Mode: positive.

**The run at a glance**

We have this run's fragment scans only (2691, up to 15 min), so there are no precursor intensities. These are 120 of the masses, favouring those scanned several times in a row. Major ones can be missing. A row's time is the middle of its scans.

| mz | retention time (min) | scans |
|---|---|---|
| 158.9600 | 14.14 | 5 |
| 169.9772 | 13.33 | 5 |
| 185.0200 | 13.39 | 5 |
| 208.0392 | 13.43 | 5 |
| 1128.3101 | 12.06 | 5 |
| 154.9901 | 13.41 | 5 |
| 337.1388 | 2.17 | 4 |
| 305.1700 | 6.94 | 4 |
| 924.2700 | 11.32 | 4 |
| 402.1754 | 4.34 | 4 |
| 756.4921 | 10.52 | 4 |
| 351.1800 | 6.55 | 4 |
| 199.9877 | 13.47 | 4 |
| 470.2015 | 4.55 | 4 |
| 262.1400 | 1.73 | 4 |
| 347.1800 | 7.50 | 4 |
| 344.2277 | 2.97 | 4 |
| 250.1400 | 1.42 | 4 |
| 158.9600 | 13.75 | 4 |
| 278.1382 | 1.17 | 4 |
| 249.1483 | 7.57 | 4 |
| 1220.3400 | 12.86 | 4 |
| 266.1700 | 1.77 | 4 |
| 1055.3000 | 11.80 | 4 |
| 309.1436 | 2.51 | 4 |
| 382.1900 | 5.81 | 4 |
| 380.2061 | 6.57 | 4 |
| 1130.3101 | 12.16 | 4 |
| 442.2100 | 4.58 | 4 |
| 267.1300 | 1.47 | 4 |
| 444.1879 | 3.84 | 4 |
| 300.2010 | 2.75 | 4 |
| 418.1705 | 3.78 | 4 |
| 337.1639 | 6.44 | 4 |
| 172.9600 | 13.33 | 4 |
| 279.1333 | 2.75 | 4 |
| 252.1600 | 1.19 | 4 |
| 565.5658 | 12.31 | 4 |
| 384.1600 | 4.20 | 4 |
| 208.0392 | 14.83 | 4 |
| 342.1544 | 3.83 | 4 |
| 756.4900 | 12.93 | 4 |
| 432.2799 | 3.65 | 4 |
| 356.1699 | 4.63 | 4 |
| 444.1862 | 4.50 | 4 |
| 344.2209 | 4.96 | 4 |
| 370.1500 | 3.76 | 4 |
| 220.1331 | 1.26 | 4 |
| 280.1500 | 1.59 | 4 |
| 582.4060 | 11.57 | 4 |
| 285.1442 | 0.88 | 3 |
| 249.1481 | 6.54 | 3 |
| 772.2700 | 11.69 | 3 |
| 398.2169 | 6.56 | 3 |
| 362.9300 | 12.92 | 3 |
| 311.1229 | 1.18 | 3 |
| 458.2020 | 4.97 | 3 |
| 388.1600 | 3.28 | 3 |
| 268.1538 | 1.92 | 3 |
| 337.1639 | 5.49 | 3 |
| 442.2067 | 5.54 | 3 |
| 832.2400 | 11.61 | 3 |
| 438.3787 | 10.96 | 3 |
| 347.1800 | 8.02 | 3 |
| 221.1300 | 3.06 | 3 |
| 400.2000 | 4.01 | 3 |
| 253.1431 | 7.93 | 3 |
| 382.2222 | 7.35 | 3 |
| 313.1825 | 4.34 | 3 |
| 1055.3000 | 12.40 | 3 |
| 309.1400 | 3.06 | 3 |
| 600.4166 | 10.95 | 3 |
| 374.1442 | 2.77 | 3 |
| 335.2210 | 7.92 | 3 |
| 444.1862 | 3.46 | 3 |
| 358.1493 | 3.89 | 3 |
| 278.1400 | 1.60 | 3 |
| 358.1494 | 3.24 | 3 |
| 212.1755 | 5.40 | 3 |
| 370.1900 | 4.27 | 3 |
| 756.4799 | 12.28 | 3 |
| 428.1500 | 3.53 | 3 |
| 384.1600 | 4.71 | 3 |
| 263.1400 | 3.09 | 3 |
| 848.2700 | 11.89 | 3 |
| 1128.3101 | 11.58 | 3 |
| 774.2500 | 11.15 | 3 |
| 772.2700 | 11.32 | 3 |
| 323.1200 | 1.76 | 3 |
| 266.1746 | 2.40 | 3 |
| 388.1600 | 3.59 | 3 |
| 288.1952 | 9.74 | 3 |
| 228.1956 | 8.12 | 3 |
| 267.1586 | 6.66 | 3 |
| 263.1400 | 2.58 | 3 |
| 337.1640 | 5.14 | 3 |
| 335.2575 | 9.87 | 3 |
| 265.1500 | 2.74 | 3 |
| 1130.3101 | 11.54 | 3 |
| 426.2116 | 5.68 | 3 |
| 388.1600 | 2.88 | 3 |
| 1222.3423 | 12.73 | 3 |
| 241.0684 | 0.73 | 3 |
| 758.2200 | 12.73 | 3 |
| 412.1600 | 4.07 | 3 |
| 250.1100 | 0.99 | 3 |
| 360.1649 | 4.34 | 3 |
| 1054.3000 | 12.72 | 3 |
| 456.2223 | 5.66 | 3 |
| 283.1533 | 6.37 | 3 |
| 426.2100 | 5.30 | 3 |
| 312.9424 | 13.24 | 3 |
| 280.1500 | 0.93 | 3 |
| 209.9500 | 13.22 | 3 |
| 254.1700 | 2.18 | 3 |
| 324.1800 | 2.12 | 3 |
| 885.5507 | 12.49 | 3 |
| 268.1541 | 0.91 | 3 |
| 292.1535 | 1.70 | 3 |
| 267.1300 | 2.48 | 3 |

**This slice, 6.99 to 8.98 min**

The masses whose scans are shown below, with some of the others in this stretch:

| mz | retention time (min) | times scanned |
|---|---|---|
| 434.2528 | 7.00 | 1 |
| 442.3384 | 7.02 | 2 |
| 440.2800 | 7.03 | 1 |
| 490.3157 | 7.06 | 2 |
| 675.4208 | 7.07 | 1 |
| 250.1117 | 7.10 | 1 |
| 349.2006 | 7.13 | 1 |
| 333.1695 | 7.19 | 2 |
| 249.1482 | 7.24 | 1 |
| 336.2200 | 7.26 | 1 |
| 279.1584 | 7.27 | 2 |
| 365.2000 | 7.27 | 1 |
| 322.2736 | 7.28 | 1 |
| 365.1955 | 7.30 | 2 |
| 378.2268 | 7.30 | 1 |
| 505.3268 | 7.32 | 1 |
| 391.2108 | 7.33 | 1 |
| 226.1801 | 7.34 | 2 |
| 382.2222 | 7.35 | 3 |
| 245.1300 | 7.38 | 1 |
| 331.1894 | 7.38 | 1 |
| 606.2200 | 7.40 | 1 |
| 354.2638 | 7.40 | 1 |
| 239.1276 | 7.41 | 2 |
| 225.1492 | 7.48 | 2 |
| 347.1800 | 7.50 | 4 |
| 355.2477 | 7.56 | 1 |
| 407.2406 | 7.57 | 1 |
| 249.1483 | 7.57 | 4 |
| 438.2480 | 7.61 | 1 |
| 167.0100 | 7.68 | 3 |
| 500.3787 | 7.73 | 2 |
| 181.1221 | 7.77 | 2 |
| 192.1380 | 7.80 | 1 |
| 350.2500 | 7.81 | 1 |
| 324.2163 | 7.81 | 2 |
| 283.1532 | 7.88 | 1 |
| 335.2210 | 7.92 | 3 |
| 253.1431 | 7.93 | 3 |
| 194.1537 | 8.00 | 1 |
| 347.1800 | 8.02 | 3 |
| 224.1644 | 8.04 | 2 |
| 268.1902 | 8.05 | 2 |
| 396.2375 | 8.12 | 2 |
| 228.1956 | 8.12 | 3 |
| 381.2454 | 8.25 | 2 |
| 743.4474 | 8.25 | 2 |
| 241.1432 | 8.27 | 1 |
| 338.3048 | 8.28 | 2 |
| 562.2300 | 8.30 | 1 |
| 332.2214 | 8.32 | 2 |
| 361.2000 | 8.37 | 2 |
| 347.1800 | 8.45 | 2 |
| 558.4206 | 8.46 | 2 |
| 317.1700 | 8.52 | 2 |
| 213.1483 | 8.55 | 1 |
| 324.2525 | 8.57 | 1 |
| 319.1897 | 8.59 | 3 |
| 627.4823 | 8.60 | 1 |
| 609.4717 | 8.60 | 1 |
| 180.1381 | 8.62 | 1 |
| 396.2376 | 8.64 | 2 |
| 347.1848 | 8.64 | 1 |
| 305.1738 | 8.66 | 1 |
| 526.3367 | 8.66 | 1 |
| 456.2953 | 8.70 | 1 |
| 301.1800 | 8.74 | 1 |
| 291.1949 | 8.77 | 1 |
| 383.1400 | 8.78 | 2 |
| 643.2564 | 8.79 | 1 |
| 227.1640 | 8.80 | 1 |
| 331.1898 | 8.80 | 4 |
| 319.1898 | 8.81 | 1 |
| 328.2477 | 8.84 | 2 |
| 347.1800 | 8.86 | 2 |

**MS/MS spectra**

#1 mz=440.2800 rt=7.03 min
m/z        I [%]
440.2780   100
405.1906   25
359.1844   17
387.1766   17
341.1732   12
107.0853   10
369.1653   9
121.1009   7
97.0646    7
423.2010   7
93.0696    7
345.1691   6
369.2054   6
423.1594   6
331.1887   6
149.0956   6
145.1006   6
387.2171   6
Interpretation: Low-mass fragments fit 149.0956 C10H13O+, 107.0853 C8H11+, 97.0646 C6H9O+, 93.0696 C7H9+.

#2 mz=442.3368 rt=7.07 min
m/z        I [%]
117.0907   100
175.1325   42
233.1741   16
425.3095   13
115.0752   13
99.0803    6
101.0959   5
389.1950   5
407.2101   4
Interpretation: Likely PPG (7), CC(O)COC(C)COC(C)COC(C)COC(C)COC(C)COC(C)CO (C21H44O8, [M+NH4]+). Likely class: Organooxygen compounds.
Ranked candidates for C21H44O8 [M+NH4]+: PPG (7), CC(O)COC(C)COC(C)COC(C)COC(C)COC(C)COC(C)CO 0.74; CC(O)COCC(C)OCC(C)OCC(C)OCC(C)OCC(C)OCC(C)O 0.04; not listed 0.22
Assigned peaks: 425.3095 = C21H45O8+ (NH3 lost); 233.1741 = C12H25O4+; 175.1325 = C9H19O3+; 117.0907 = C6H13O2+; 115.0752 = C6H11O2+; 101.0959 = C6H13O+; 99.0803 = C6H11O+

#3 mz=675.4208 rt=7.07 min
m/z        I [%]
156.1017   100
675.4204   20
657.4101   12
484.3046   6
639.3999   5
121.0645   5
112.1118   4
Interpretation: Formula candidates: C37H59N2O9+ 0.58. The first would be C37H58N2O9 as [M+H]+. Assuming C37H59N2O9+: peaks explained: 657.4101 C37H57N2O8+, 639.3999 C37H55N2O7+, 484.3046 C29H42NO5+, 156.1017 C8H14NO2+, 121.0645 C8H9O+, 112.1118 C7H14N+. Precursor loses H2O to 657.4101.

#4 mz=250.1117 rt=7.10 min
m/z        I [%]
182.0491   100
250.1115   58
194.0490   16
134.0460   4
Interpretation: [M+H]+ of C11H15N5S; best candidate, uncertain: N-(3-methylbut-2-enyl)-2-methylsulfanyl-7H-purin-6-amine, CSc1nc(NCC=C(C)C)c2[nH]cnc2n1.
Ranked candidates for C11H15N5S [M+H]+: N-(3-methylbut-2-enyl)-2-methylsulfanyl-7H-purin-6-amine, CSc1nc(NCC=C(C)C)c2[nH]cnc2n1 0.61; not listed 0.39
Assigned peaks: 250.1115 = C11H16N5S+ (precursor); 194.0490 = C7H8N5S+ (C4H8 lost); 182.0491 = C6H8N5S+ (C5H8 lost); 134.0460 = C5H4N5+

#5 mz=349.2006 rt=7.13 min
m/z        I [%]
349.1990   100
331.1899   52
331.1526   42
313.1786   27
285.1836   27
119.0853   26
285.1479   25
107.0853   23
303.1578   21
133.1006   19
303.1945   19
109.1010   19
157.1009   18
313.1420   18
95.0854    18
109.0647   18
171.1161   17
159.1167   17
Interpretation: C20H29O5+; most likely C20H28O5 as [M+H]+. No structure assigned.
Assigned peaks: 349.1990 = C20H29O5+ (precursor); 331.1899 = C20H27O4+ (H2O lost); 313.1786 = C20H25O3+ (2 H2O lost); 303.1945 = C19H27O3+ (CH2O2 lost); 303.1578 = C18H23O4+ (C2H6O lost); 285.1836 = C19H25O2+ (CH2O2 + H2O lost); 285.1479 = C18H21O3+; 171.1161 = C13H15+; 159.1167 = C12H15+; 157.1009 = C12H13+; 119.0853 = C9H11+; 109.1010 = C8H13+; 109.0647 = C7H9O+; 107.0853 = C8H11+; 95.0854 = C7H11+

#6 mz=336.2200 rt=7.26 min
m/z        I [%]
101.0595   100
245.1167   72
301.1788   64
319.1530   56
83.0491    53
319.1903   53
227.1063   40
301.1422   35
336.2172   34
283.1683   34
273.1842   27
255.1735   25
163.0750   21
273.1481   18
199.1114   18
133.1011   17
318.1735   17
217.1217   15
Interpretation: Low-mass fragments fit 101.0595 C5H9O2+, 83.0491 C5H7O+.

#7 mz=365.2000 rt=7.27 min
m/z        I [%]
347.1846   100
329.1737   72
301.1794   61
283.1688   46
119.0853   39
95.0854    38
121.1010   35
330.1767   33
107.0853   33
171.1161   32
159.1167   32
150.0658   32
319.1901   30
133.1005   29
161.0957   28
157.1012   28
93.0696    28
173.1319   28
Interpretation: Probably not a sample metabolite as such: calcium adduct ion, CaC16H36NO3Cl+. A better scan would help confirm this.

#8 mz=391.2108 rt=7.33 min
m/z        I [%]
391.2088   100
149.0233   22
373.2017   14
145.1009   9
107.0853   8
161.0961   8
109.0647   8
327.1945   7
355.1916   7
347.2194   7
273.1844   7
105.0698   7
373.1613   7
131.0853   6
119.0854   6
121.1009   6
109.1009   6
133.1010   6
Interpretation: C22H31O6+; most likely C22H30O6 as [M+H]+. No structure assigned.
Assigned peaks: 391.2088 = C22H31O6+ (precursor); 327.1945 = C21H27O3+ (CH2O2 + H2O lost); 273.1844 = C18H25O2+; 161.0961 = C11H13O+; 149.0233 = C8H5O3+; 131.0853 = C10H11+; 119.0854 = C9H11+; 109.1009 = C8H13+; 109.0647 = C7H9O+; 107.0853 = C8H11+; 105.0698 = C8H9+

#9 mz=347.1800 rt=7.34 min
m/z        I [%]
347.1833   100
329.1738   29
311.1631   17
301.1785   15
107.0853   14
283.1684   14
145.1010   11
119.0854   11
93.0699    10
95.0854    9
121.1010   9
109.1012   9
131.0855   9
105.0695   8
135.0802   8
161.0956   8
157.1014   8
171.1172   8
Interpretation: Low-mass fragments fit 157.1014 C12H13+, 135.0802 C9H11O+, 131.0855 C10H11+, 119.0854 C9H11+, 109.1012 C8H13+, 107.0853 C8H11+, 105.0695 C8H9+, 95.0854 C7H11+, 93.0699 C7H9+.

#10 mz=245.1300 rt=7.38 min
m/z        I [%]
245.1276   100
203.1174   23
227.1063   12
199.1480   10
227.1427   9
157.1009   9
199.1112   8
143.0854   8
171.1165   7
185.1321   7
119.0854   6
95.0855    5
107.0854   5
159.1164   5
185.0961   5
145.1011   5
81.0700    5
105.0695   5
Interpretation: Ion formula probably C14H17N2O2+.
Assigned peaks: 245.1276 = C14H17N2O2+ (precursor); 203.1174 = C12H15N2O+ (C2H2O lost); 185.0961 = C13H13O+ (CH4N2O lost); 171.1165 = C13H15+ (CH2N2O2 lost); 159.1164 = C12H15+ (C2H2N2O2 lost); 157.1009 = C12H13+ (C2H4N2O2 lost); 143.0854 = C11H11+; 119.0854 = C9H11+; 107.0854 = C8H11+; 105.0695 = C8H9+; 95.0855 = C7H11+; 81.0700 = C6H9+

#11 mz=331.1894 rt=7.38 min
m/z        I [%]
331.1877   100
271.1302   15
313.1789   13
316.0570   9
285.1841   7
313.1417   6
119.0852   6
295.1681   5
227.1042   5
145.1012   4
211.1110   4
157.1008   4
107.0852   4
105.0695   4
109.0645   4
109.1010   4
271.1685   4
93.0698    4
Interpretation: Precursor loses H2O to 313.1789, 2 H2O to 295.1681, CH2O2 to 285.1841, C2H4O2 to 271.1685. Low-mass fragments fit 157.1008 C12H13+, 119.0852 C9H11+, 109.1010 C8H13+, 109.0645 C7H9O+, 107.0852 C8H11+, 105.0695 C8H9+, 93.0698 C7H9+.

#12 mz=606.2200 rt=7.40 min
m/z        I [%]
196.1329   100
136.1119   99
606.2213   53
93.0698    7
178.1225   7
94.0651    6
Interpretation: Formula candidates: C33H33N3NaO7+ 0.29. Low-mass fragments fit 136.1119 C9H14N+, 94.0651 C6H8N+, 93.0698 C7H9+.

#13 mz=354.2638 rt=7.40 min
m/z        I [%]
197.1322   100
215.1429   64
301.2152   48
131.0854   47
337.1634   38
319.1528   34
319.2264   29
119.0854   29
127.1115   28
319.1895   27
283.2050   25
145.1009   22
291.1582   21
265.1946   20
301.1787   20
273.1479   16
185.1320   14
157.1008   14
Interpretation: Ion formula probably C20H36NO4+. Much of the strong signal is not assigned to this ion.

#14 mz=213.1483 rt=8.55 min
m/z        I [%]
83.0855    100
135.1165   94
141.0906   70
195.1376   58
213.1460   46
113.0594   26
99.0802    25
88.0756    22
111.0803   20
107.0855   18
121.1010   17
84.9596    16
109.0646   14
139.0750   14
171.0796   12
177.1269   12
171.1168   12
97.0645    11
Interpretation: C12H21O3+; most likely C12H20O3 as [M+H]+. No structure assigned.
Assigned peaks: 213.1460 = C12H21O3+ (precursor); 195.1376 = C12H19O2+ (H2O lost); 177.1269 = C12H17O+ (2 H2O lost); 141.0906 = C8H13O2+ (C4H8O lost); 139.0750 = C8H11O2+ (C4H10O lost); 135.1165 = C10H15+ (C2H6O3 lost); 113.0594 = C6H9O2+; 111.0803 = C7H11O+; 109.0646 = C7H9O+; 107.0855 = C8H11+; 99.0802 = C6H11O+; 97.0645 = C6H9O+; 83.0855 = C6H11+

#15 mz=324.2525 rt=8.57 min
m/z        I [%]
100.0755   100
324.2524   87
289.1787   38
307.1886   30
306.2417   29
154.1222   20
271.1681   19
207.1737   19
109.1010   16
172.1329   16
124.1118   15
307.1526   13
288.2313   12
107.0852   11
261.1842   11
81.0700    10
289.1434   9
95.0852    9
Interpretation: Composition C19H34NO3+; not identified further.
Assigned peaks: 324.2524 = C19H34NO3+ (precursor); 306.2417 = C19H32NO2+ (H2O lost); 288.2313 = C19H30NO+ (2 H2O lost); 261.1842 = C17H25O2+; 207.1737 = C14H23O+; 172.1329 = C9H18NO2+; 154.1222 = C9H16NO+; 124.1118 = C8H14N+; 109.1010 = C8H13+; 107.0852 = C8H11+; 100.0755 = C5H10NO+; 95.0852 = C7H11+; 81.0700 = C6H9+

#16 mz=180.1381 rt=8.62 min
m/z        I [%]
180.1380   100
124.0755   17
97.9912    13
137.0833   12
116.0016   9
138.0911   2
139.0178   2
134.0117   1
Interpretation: Composition C11H18NO+; not identified further.
Assigned peaks: 180.1380 = C11H18NO+ (precursor); 138.0911 = C8H12NO+ (C3H6 lost); 137.0833 = C8H11NO+•; 124.0755 = C7H10NO+ (C4H8 lost)

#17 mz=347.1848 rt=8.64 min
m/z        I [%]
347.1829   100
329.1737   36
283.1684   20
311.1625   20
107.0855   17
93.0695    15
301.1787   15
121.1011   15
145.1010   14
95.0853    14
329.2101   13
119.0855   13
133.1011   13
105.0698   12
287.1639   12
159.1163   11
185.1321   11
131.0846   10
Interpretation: Composition C20H27O5+; not identified further.
Assigned peaks: 347.1829 = C20H27O5+ (precursor); 329.1737 = C20H25O4+ (H2O lost); 301.1787 = C19H25O3+ (CH2O2 lost); 287.1639 = C18H23O3+ (C2H4O2 lost); 283.1684 = C19H23O2+ (CH2O2 + H2O lost); 185.1321 = C14H17+; 159.1163 = C12H15+; 131.0846 = C10H11+; 119.0855 = C9H11+; 107.0855 = C8H11+; 105.0698 = C8H9+; 95.0853 = C7H11+; 93.0695 = C7H9+

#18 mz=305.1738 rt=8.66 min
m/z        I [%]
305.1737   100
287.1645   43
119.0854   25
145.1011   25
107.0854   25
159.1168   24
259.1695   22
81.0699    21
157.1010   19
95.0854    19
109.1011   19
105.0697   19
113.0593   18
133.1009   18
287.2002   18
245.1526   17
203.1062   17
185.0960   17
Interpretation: Composition C18H25O4+; not identified further.
Assigned peaks: 305.1737 = C18H25O4+ (precursor); 287.1645 = C18H23O3+ (H2O lost); 259.1695 = C17H23O2+ (CH2O2 lost); 245.1526 = C16H21O2+ (C2H4O2 lost); 203.1062 = C13H15O2+; 185.0960 = C13H13O+; 159.1168 = C12H15+; 157.1010 = C12H13+; 119.0854 = C9H11+; 113.0593 = C6H9O2+; 109.1011 = C8H13+; 107.0854 = C8H11+; 105.0697 = C8H9+; 95.0854 = C7H11+; 81.0699 = C6H9+

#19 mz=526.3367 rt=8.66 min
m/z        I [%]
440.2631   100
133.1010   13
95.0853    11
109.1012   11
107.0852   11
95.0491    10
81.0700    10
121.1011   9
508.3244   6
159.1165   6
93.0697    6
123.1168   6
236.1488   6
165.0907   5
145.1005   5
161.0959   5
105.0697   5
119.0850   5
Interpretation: Composition C28H48NO8+; not identified further.
Assigned peaks: 508.3244 = C28H46NO7+ (H2O lost); 440.2631 = C23H38NO7+ (C5H10O lost); 236.1488 = C10H22NO5+; 165.0907 = C10H13O2+; 161.0959 = C11H13O+; 159.1165 = C12H15+; 123.1168 = C9H15+; 119.0850 = C9H11+; 109.1012 = C8H13+; 107.0852 = C8H11+; 105.0697 = C8H9+; 95.0853 = C7H11+; 95.0491 = C6H7O+; 93.0697 = C7H9+; 81.0700 = C6H9+

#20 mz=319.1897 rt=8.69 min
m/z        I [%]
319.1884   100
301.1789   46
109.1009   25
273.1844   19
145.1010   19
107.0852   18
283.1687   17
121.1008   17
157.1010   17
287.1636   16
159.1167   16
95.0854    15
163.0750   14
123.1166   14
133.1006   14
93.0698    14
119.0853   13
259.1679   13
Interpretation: Composition C19H27O4+; not identified further.
Assigned peaks: 319.1884 = C19H27O4+ (precursor); 301.1789 = C19H25O3+ (H2O lost); 287.1636 = C18H23O3+ (CH4O lost); 283.1687 = C19H23O2+ (2 H2O lost); 273.1844 = C18H25O2+ (CH2O2 lost); 259.1679 = C17H23O2+ (C2H4O2 lost); 163.0750 = C10H11O2+; 159.1167 = C12H15+; 157.1010 = C12H13+; 123.1166 = C9H15+; 119.0853 = C9H11+; 109.1009 = C8H13+; 107.0852 = C8H11+; 95.0854 = C7H11+; 93.0698 = C7H9+

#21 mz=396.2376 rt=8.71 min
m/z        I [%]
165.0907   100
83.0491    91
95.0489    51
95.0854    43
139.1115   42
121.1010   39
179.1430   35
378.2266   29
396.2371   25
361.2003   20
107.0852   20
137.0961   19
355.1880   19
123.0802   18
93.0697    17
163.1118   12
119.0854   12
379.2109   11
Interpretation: Composition C21H34NO6+; not identified further.
Assigned peaks: 396.2371 = C21H34NO6+ (precursor); 379.2109 = C21H31O6+ (NH3 lost); 378.2266 = C21H32NO5+ (H2O lost); 361.2003 = C21H29O5+ (H2O + NH3 lost); 179.1430 = C12H19O+; 165.0907 = C10H13O2+; 163.1118 = C11H15O+; 139.1115 = C9H15O+; 137.0961 = C9H13O+; 123.0802 = C8H11O+; 119.0854 = C9H11+; 107.0852 = C8H11+; 95.0854 = C7H11+; 95.0489 = C6H7O+; 93.0697 = C7H9+; 83.0491 = C5H7O+

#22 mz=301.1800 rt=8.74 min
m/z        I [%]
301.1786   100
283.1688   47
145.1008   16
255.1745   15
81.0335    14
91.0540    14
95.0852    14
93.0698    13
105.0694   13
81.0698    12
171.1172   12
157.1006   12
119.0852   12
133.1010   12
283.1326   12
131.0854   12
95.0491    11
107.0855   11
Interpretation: Composition C19H25O3+; not identified further.
Assigned peaks: 301.1786 = C19H25O3+ (precursor); 283.1688 = C19H23O2+ (H2O lost); 255.1745 = C18H23O+ (CH2O2 lost); 171.1172 = C13H15+; 157.1006 = C12H13+; 131.0854 = C10H11+; 119.0852 = C9H11+; 107.0855 = C8H11+; 105.0694 = C8H9+; 95.0852 = C7H11+; 95.0491 = C6H7O+; 93.0698 = C7H9+; 91.0540 = C7H7+; 81.0698 = C6H9+; 81.0335 = C5H5O+

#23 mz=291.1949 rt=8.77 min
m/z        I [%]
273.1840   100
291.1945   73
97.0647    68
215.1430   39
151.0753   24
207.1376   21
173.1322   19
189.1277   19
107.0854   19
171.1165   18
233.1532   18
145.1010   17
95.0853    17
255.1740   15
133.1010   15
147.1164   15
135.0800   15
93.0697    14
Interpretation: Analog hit: Testololactone | CC12CCC3C(CC=C4CC(=O)CCC43C)C1CCC(=O)O2 | [M+H]+ | delta -12.0000 | -C. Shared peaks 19, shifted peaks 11. That gives C18H26O3 ([M+H]+). The link is tentative.
Assigned peaks: 291.1945 = C18H27O3+ (precursor); 273.1840 = C18H25O2+ (H2O lost); 255.1740 = C18H23O+ (2 H2O lost); 215.1430 = C15H19O+ (C3H8O2 lost); 207.1376 = C13H19O2+ (C5H8O lost); 189.1277 = C13H17O+; 173.1322 = C13H17+; 171.1165 = C13H15+; 147.1164 = C11H15+; 135.0800 = C9H11O+; 107.0854 = C8H11+; 97.0647 = C6H9O+; 95.0853 = C7H11+; 93.0697 = C7H9+

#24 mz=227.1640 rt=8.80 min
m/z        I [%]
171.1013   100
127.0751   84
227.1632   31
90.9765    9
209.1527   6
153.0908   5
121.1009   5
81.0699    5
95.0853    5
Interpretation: Composition C13H23O3+; not identified further.
Assigned peaks: 227.1632 = C13H23O3+ (precursor); 209.1527 = C13H21O2+ (H2O lost); 171.1013 = C9H15O3+ (C4H8 lost); 153.0908 = C9H13O2+ (C4H10O lost); 127.0751 = C7H11O2+; 95.0853 = C7H11+; 81.0699 = C6H9+

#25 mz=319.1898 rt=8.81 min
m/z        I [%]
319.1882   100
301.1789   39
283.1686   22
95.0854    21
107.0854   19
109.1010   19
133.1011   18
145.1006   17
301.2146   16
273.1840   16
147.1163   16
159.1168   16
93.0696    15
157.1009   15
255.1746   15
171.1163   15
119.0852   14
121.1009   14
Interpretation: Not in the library, but it fragments like Damsin (C=C1C(=O)OC2C1CCC(C)C1CCC(=O)C12C) offset by +70.0419 = +C4H6O. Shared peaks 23, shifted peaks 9. Likely C19H26O4, observed as [M+H]+. Treat the relationship as a lead only.
Assigned peaks: 319.1882 = C19H27O4+ (precursor); 301.1789 = C19H25O3+ (H2O lost); 283.1686 = C19H23O2+ (2 H2O lost); 273.1840 = C18H25O2+ (CH2O2 lost); 255.1746 = C18H23O+ (CH2O2 + H2O lost); 171.1163 = C13H15+; 159.1168 = C12H15+; 157.1009 = C12H13+; 147.1163 = C11H15+; 119.0852 = C9H11+; 107.0854 = C8H11+; 95.0854 = C7H11+; 93.0696 = C7H9+

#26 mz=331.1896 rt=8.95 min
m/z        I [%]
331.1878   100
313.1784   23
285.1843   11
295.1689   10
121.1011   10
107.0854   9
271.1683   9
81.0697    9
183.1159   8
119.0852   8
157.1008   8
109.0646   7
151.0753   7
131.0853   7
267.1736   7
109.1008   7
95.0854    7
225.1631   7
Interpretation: Composition C20H27O4+; not identified further.
Assigned peaks: 331.1878 = C20H27O4+ (precursor); 313.1784 = C20H25O3+ (H2O lost); 295.1689 = C20H23O2+ (2 H2O lost); 285.1843 = C19H25O2+ (CH2O2 lost); 271.1683 = C18H23O2+ (C2H4O2 lost); 267.1736 = C19H23O+ (CH2O2 + H2O lost); 225.1631 = C17H21+; 183.1159 = C14H15+; 157.1008 = C12H13+; 151.0753 = C9H11O2+; 131.0853 = C10H11+; 119.0852 = C9H11+; 109.1008 = C8H13+; 109.0646 = C7H9O+; 107.0854 = C8H11+; 95.0854 = C7H11+; 81.0697 = C6H9+

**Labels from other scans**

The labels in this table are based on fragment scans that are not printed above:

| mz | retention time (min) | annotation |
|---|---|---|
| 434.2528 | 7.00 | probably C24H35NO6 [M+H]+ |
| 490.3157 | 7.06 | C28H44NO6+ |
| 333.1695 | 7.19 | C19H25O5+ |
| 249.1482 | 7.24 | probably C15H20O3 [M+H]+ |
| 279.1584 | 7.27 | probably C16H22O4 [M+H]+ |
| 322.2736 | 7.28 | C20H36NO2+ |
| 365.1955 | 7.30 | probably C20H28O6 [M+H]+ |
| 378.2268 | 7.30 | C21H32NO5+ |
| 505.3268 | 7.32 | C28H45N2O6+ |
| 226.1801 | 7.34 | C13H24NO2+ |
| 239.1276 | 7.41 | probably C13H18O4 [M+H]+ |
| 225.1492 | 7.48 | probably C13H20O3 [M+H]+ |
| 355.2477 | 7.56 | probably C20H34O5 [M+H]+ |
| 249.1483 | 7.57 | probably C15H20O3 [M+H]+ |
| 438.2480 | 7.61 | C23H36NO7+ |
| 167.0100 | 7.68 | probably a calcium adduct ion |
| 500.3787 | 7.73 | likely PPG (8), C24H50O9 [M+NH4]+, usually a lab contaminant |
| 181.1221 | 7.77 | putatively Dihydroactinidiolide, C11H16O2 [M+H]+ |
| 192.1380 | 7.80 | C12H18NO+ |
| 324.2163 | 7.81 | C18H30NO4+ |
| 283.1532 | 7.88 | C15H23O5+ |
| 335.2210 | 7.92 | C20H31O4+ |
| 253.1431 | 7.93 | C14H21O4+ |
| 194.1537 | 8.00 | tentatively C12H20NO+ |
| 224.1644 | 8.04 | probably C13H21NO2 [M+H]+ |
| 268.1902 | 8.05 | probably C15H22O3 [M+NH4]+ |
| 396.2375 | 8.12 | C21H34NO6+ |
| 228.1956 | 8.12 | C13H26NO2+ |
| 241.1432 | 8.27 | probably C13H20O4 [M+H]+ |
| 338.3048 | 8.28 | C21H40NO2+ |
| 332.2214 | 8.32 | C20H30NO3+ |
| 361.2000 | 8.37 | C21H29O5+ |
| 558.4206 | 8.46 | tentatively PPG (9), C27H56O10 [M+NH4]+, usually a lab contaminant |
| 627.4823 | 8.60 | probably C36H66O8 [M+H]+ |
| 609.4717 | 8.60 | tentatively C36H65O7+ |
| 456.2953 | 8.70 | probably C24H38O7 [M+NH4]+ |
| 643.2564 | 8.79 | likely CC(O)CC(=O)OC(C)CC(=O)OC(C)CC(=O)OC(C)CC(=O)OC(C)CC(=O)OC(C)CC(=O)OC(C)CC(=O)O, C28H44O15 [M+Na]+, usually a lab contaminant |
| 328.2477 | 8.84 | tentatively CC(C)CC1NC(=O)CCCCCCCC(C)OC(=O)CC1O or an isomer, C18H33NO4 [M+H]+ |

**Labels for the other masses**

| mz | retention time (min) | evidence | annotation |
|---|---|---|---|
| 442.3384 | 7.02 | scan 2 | likely PPG (7), C21H44O8 [M+NH4]+, usually a lab contaminant |
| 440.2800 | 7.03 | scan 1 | no label |
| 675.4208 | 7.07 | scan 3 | no label |
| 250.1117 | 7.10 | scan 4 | tentatively N-(3-methylbut-2-enyl)-2-methylsulfanyl-7H-purin-6-amine, C11H15N5S [M+H]+ |
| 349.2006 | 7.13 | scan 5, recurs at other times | probably C20H28O5 [M+H]+ (perhaps background, or a peak's tail) |
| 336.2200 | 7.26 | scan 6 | no label |
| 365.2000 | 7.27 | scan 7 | probably a calcium adduct ion |
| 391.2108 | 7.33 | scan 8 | probably C22H30O6 [M+H]+ |
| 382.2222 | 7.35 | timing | probably [M+NH4]+ of the molecule that gives 365.1955 (C20H28O6) |
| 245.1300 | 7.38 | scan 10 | tentatively C14H17N2O2+ |
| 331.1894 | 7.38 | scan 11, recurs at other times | no label (perhaps background, or a peak's tail) |
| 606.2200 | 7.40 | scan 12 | no label |
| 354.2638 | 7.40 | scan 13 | tentatively C20H36NO4+ (the spectrum may be mixed) |
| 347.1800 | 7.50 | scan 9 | no label |
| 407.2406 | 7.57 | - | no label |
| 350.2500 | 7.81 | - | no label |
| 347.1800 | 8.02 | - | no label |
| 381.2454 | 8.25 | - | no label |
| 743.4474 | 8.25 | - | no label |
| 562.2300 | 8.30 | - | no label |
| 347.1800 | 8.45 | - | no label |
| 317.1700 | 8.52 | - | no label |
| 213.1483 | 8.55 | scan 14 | probably C12H20O3 [M+H]+ |
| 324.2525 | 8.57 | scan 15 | C19H34NO3+ |
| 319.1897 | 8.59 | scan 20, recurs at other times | C19H27O4+ (perhaps background, or a peak's tail) |
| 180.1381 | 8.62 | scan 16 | C11H18NO+ |
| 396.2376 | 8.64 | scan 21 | C21H34NO6+ |
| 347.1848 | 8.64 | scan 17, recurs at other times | C20H27O5+ (perhaps background, or a peak's tail) |
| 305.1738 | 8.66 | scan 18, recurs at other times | C18H25O4+ (perhaps background, or a peak's tail) |
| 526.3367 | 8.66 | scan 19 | C28H48NO8+ |
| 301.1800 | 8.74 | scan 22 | C19H25O3+ |
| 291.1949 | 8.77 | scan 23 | probably C18H26O3 [M+H]+ |
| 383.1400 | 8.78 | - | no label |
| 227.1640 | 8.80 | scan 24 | C13H23O3+ |
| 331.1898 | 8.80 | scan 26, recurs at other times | C20H27O4+ (perhaps background, or a peak's tail) |
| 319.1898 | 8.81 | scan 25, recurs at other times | probably C19H26O4 [M+H]+ (perhaps background, or a peak's tail) |
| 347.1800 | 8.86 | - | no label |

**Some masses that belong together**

- At 7.30 min, 2 masses probably come from one molecule, C20H28O6: 365.1955 [M+H]+ and 382.2222 [M+NH4]+.